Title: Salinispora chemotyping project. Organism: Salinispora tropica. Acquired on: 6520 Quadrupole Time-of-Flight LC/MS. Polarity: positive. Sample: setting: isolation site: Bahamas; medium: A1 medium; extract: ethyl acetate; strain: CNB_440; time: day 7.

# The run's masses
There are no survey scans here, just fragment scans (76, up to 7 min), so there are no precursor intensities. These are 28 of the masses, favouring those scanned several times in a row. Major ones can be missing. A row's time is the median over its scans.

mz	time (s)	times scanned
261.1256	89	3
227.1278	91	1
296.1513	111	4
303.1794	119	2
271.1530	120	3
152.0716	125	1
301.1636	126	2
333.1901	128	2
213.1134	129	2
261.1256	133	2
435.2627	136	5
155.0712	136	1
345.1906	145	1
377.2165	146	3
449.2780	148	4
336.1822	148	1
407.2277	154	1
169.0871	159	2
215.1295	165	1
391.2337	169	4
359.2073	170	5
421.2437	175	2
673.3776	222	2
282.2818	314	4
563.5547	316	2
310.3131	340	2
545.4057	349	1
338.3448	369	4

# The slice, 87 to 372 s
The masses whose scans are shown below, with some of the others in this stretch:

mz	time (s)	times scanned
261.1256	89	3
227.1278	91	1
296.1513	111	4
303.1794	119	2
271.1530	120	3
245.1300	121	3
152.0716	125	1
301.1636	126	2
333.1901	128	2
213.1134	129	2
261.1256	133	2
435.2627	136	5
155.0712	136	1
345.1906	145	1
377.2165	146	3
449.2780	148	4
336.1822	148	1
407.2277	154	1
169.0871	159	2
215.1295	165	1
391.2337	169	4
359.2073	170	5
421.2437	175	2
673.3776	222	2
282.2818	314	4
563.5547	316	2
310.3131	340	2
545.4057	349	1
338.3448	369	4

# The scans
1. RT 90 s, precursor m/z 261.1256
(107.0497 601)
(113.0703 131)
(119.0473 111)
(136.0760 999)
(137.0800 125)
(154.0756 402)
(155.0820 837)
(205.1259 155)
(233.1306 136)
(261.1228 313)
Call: Likely cyclo(tyrosyl-prolyl), O=C1NC(Cc2ccc(O)cc2)C(=O)N2CCCC12 or a close isomer (C14H16N2O3, [M+H]+). Likely class: Carboxylic acids and derivatives. This scan alone may not settle the call.
Peaks:
261.1228 C14H17N2O3+ (precursor)
155.0820 C7H11N2O2+ loss of C7H6O
136.0760 C8H10NO+ loss of C6H7NO2
113.0703 C5H9N2O+ loss of C9H8O2
107.0497 C7H7O+ loss of C7H10N2O2

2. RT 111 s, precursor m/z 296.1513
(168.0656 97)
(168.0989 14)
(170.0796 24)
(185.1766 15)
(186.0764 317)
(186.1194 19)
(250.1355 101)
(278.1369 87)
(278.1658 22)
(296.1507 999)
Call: Ion C15H22NO5+, likely [M+H]+ of C15H21NO5; structure open. This scan alone may not settle the call.
Possible structures for C15H21NO5 [M+H]+ (probability):
CC12OC(=O)C1(C(O)C1C=CCCC1)NC(=O)C2CCO, p=15%
CC12OCCC1C(=O)NC2(C(=O)O)C(O)C1C=CCCC1, p=6%
other, p=79%
Peaks:
296.1507 C15H22NO5+ (precursor)
278.1369 C15H20NO4+ loss of H2O
186.0764 C8H12NO4+ loss of C7H10O
170.0796 C8H12NO3+ loss of C7H10O2
168.0656 C8H10NO3+ loss of C7H12O2

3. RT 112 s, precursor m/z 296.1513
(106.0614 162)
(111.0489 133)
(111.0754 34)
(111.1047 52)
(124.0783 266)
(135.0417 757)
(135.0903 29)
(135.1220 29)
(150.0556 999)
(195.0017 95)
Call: Ion C15H22NO5+, likely [M+H]+ of C15H21NO5; structure open. This scan alone may not settle the call.
Possible structures for C15H21NO5 [M+H]+ (probability):
CC12OC(=O)C1(C(O)C1C=CCCC1)NC(=O)C2CCO, p=15%
CC12OCCC1C(=O)NC2(C(=O)O)C(O)C1C=CCCC1, p=6%
other, p=79%
Peaks:
150.0556 C8H8NO2+ loss of C7H14O3

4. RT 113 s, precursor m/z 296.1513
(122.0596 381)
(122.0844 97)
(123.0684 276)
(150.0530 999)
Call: Best ion formula, uncertain: C15H22NO5+. This scan alone may not settle the call.
Possible structures for C15H21NO5 [M+H]+ (probability):
CC12OC(=O)C1(C(O)C1C=CCCC1)NC(=O)C2CCO, p=11%
CC12OCCC1C(=O)NC2(C(=O)O)C(O)C1C=CCCC1, p=4%
other, p=85%
Peaks:
123.0684 C7H9NO+•
122.0596 C7H8NO+ loss of C8H14O4

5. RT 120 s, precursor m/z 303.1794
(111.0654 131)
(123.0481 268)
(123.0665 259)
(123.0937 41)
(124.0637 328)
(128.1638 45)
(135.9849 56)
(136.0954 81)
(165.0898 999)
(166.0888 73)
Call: Best ion formula, uncertain: C11H23N6O4+. This scan alone may not settle the call.
Peaks:
124.0637 C6H8N2O+•
123.0665 C5H7N4+ loss of C6H16N2O4
111.0654 C4H7N4+ loss of C7H16N2O4

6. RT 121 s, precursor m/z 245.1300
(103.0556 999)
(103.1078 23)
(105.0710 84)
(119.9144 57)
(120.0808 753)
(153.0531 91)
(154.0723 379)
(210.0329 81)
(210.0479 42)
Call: Composition C14H17N2O2+; not identified further. This scan alone may not settle the call.
Peaks:
154.0723 C7H10N2O2+•
120.0808 C8H10N+ loss of C6H7NO2

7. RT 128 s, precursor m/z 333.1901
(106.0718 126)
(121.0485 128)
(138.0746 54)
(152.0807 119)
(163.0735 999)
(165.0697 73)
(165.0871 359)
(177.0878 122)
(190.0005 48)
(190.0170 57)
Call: Ion C12H25N6O5+, likely [M+H]+ of C12H24N6O5; structure open. This scan alone may not settle the call.
Possible structures for C12H24N6O5 [M+H]+ (probability):
COCN(COC)c1nc(NCO)nc(N(COC)COC)n1, p=42%
COCNc1nc(N(CO)COC)nc(N(COC)COC)n1, p=27%
other, p=31%
Peaks:
152.0807 C7H10N3O+ loss of C5H15N3O4
121.0485 C4H9O4+

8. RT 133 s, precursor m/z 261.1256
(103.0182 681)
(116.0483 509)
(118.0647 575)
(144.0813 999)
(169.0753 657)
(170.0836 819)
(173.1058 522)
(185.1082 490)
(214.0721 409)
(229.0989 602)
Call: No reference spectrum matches. Ranked ion formulas (unconfirmed): C14H17N2O3+, score 0.13. Neutral losses: CH4O to 229.0989. By mass alone: 144.0813 C10H10N+.

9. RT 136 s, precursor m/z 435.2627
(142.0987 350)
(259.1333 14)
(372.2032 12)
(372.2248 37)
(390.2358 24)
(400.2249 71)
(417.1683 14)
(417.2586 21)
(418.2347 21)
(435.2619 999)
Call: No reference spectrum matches. Ranked ion formulas (unconfirmed): C20H40N2O6P+, score 0.54; C22H35N4O5+, score 0.13. If C20H40N2O6P+: fragment formulas: 418.2347 C20H37NO6P+, 400.2249 C20H35NO5P+. Neutral losses: H2O + NH3 to 400.2249.

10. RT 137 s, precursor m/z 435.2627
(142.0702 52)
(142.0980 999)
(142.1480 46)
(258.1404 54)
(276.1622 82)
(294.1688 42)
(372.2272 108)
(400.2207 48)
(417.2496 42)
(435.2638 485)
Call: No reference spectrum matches. Ranked ion formulas (unconfirmed): C22H35N4O5+, score 0.10.

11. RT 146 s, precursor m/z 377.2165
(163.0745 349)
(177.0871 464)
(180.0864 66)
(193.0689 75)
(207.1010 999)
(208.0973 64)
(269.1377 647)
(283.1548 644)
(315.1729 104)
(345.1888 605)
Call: [M+H]+ of C14H28N6O6, probably COCN(CO)c1nc(N(COC)COC)nc(N(COC)COC)n1. Likely class: Organonitrogen compounds.
Possible structures for C14H28N6O6 [M+H]+ (probability):
COCN(CO)c1nc(N(COC)COC)nc(N(COC)COC)n1, p=77%
COCN(COC)c1nc(N(COC)COC)nc(N(COC)OC)n1, p=5%
other, p=18%
Peaks:
345.1888 C13H25N6O5+ loss of CH4O
269.1377 C12H19N3O4+•
208.0973 C11H14NO3+
163.0745 C10H11O2+

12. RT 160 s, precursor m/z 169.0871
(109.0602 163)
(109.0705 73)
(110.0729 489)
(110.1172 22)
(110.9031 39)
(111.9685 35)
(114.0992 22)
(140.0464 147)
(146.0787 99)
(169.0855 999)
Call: Ion C9H13O3+, likely [M+H]+ of C9H12O3; structure open. This scan alone may not settle the call.
Possible structures for C9H12O3 [M+H]+ (probability):
CCCc1occc(=O)c1OC (in silico), p=6%
3-hydroxy-6-methyl-2-propylpyran-4-one, CCCc1oc(C)cc(=O)c1O, p=4%
other, p=90%
Peaks:
169.0855 C9H13O3+ (precursor)
140.0464 C7H8O3+•

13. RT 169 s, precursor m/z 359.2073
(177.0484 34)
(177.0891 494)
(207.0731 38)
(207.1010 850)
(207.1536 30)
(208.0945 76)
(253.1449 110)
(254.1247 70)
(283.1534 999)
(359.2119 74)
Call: Composition C14H27N6O5+; not identified further. Likely class: Organonitrogen compounds.
Peaks:
283.1534 C13H21N3O4+•
254.1247 C10H16N5O3+ loss of C4H11NO2

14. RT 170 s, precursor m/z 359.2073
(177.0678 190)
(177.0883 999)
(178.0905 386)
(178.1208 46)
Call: Composition C14H27N6O5+; not identified further. Likely class: Organonitrogen compounds. This scan alone may not settle the call.
Peaks:
177.0883 C7H9N6+

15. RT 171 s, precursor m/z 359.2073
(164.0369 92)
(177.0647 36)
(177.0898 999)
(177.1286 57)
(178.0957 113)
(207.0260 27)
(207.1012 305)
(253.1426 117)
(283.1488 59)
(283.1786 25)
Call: Composition C14H27N6O5+; not identified further. Likely class: Organonitrogen compounds.
Peaks:
283.1488 C11H19N6O3+ loss of C3H8O2
253.1426 C12H19N3O3+•

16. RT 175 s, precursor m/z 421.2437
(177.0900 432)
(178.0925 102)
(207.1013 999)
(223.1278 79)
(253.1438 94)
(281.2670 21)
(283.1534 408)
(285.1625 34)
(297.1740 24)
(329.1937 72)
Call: [M+H]+ of C16H32N6O7, probably COCOCN(COC)c1nc(N(COC)COC)nc(N(COC)COC)n1. Likely class: Organonitrogen compounds.
Possible structures for C16H32N6O7 [M+H]+ (probability):
COCOCN(COC)c1nc(N(COC)COC)nc(N(COC)COC)n1, p=75%
other, p=25%
Peaks:
329.1937 C13H25N6O4+ loss of C3H8O3
223.1278 C8H19N2O5+ loss of C8H14N4O2
207.1013 C12H15O3+
177.0900 C11H13O2+

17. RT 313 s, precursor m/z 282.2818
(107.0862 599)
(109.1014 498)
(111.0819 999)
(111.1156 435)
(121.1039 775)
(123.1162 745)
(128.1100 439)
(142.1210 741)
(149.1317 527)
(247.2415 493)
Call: Best ion formula, uncertain: C18H36NO+.
Peaks:
247.2415 C18H31+ loss of H2O + NH3
149.1317 C11H17+
123.1162 C9H15+ loss of C9H21NO
111.1156 C8H15+ loss of C10H21NO
109.1014 C8H13+ loss of C10H23NO
107.0862 C8H11+

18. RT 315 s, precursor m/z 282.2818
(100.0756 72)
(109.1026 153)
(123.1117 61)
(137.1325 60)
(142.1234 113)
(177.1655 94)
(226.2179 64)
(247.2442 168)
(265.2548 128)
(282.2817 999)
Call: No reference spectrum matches. No formula scored well. Neutral losses: NH3 to 265.2548, H2O + NH3 to 247.2442, C4H8 to 226.2179. By mass alone: 142.1234 C8H16NO+.

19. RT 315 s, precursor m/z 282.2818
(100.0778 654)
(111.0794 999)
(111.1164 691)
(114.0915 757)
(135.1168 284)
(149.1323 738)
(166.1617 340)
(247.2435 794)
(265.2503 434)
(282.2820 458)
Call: Ion C18H36NO+, likely [M+H]+ of C18H35NO; structure open.
Peaks:
265.2503 C18H33O+ loss of NH3
247.2435 C18H31+ loss of H2O + NH3
149.1323 C11H17+
135.1168 C10H15+
114.0915 C6H12NO+ loss of C12H24
111.1164 C8H15+ loss of C10H21NO
111.0794 C7H11O+ loss of C11H25N

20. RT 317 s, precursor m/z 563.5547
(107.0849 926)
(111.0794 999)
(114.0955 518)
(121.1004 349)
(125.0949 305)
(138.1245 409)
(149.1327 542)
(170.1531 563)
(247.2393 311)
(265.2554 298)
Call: Appears at about the same time as scan 19, and together they fit one molecule, C18H35NO, as [M+H]+ there and [2M+H]+ here. Tentatively the lipid FA 18:1 amide (C18H35NO, [2M+H]+). This ion alone may not settle the call.
Peaks:
247.2393 C13H31N2O2+
170.1531 C10H20NO+
149.1327 C11H17+
125.0949 C8H13O+
121.1004 C9H13+
111.0794 C7H11O+
107.0849 C8H11+

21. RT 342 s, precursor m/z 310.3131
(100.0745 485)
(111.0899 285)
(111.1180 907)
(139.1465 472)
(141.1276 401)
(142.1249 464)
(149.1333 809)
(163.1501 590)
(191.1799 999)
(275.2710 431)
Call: Best ion formula, uncertain: C20H40NO+. This scan alone may not settle the call. Much of the strong signal is not assigned to this ion.

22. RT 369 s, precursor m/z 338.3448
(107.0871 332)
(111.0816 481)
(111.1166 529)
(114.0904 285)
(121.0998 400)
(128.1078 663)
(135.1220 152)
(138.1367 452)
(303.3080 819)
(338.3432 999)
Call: Best ion formula, uncertain: C22H44NO+.

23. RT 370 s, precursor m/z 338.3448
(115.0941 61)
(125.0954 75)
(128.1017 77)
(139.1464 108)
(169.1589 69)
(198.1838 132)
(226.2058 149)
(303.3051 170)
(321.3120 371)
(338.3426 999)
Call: Best ion formula, uncertain: C22H44NO+.

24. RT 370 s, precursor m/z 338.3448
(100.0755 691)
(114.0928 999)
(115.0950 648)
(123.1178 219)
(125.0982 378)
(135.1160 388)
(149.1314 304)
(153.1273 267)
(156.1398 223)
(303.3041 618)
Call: Best ion formula, uncertain: C22H44NO+.
Peaks:
303.3041 C22H39+ loss of H2O + NH3
153.1273 C10H17O+ loss of C12H27N
149.1314 C11H17+
135.1160 C10H15+
123.1178 C9H15+
100.0755 C5H10NO+

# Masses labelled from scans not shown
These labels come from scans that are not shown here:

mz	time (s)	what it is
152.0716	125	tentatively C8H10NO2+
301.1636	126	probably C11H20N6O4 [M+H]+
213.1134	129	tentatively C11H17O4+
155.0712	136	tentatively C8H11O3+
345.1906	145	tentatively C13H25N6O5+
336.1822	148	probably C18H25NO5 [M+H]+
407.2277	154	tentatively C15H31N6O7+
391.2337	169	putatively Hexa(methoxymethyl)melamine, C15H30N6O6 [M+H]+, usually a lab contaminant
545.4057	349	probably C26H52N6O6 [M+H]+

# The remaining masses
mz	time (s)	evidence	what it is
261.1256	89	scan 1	likely cyclo(tyrosyl-prolyl) or an isomer, C14H16N2O3 [M+H]+
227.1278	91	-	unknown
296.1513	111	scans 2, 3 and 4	probably C15H21NO5 [M+H]+
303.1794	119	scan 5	tentatively C11H23N6O4+
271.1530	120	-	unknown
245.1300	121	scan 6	probably C14H17N2O2+
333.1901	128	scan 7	probably C12H24N6O5 [M+H]+
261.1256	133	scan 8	unknown
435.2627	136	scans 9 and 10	unknown
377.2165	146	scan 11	likely COCN(CO)c1nc(N(COC)COC)nc(N(COC)COC)n1, C14H28N6O6 [M+H]+, usually a lab contaminant
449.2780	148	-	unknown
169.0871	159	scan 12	probably C9H12O3 [M+H]+
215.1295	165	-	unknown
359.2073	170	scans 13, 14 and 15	C14H27N6O5+
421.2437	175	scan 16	likely COCOCN(COC)c1nc(N(COC)COC)nc(N(COC)COC)n1, C16H32N6O7 [M+H]+, usually a lab contaminant
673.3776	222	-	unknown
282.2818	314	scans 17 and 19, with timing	probably [M+H]+ of the molecule that gives 563.5547 (tentatively FA 18:1 amide), usually a lab contaminant
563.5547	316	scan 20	tentatively FA 18:1 amide, C18H35NO [2M+H]+, usually a lab contaminant
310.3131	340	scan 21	tentatively C20H40NO+ (the spectrum may be mixed)
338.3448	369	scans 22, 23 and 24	tentatively C22H44NO+

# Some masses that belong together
- At 316 s, 2 masses probably come from one molecule, tentatively FA 18:1 amide (C18H35NO), usually a lab contaminant: 563.5547 [2M+H]+ and 282.2818 [M+H]+.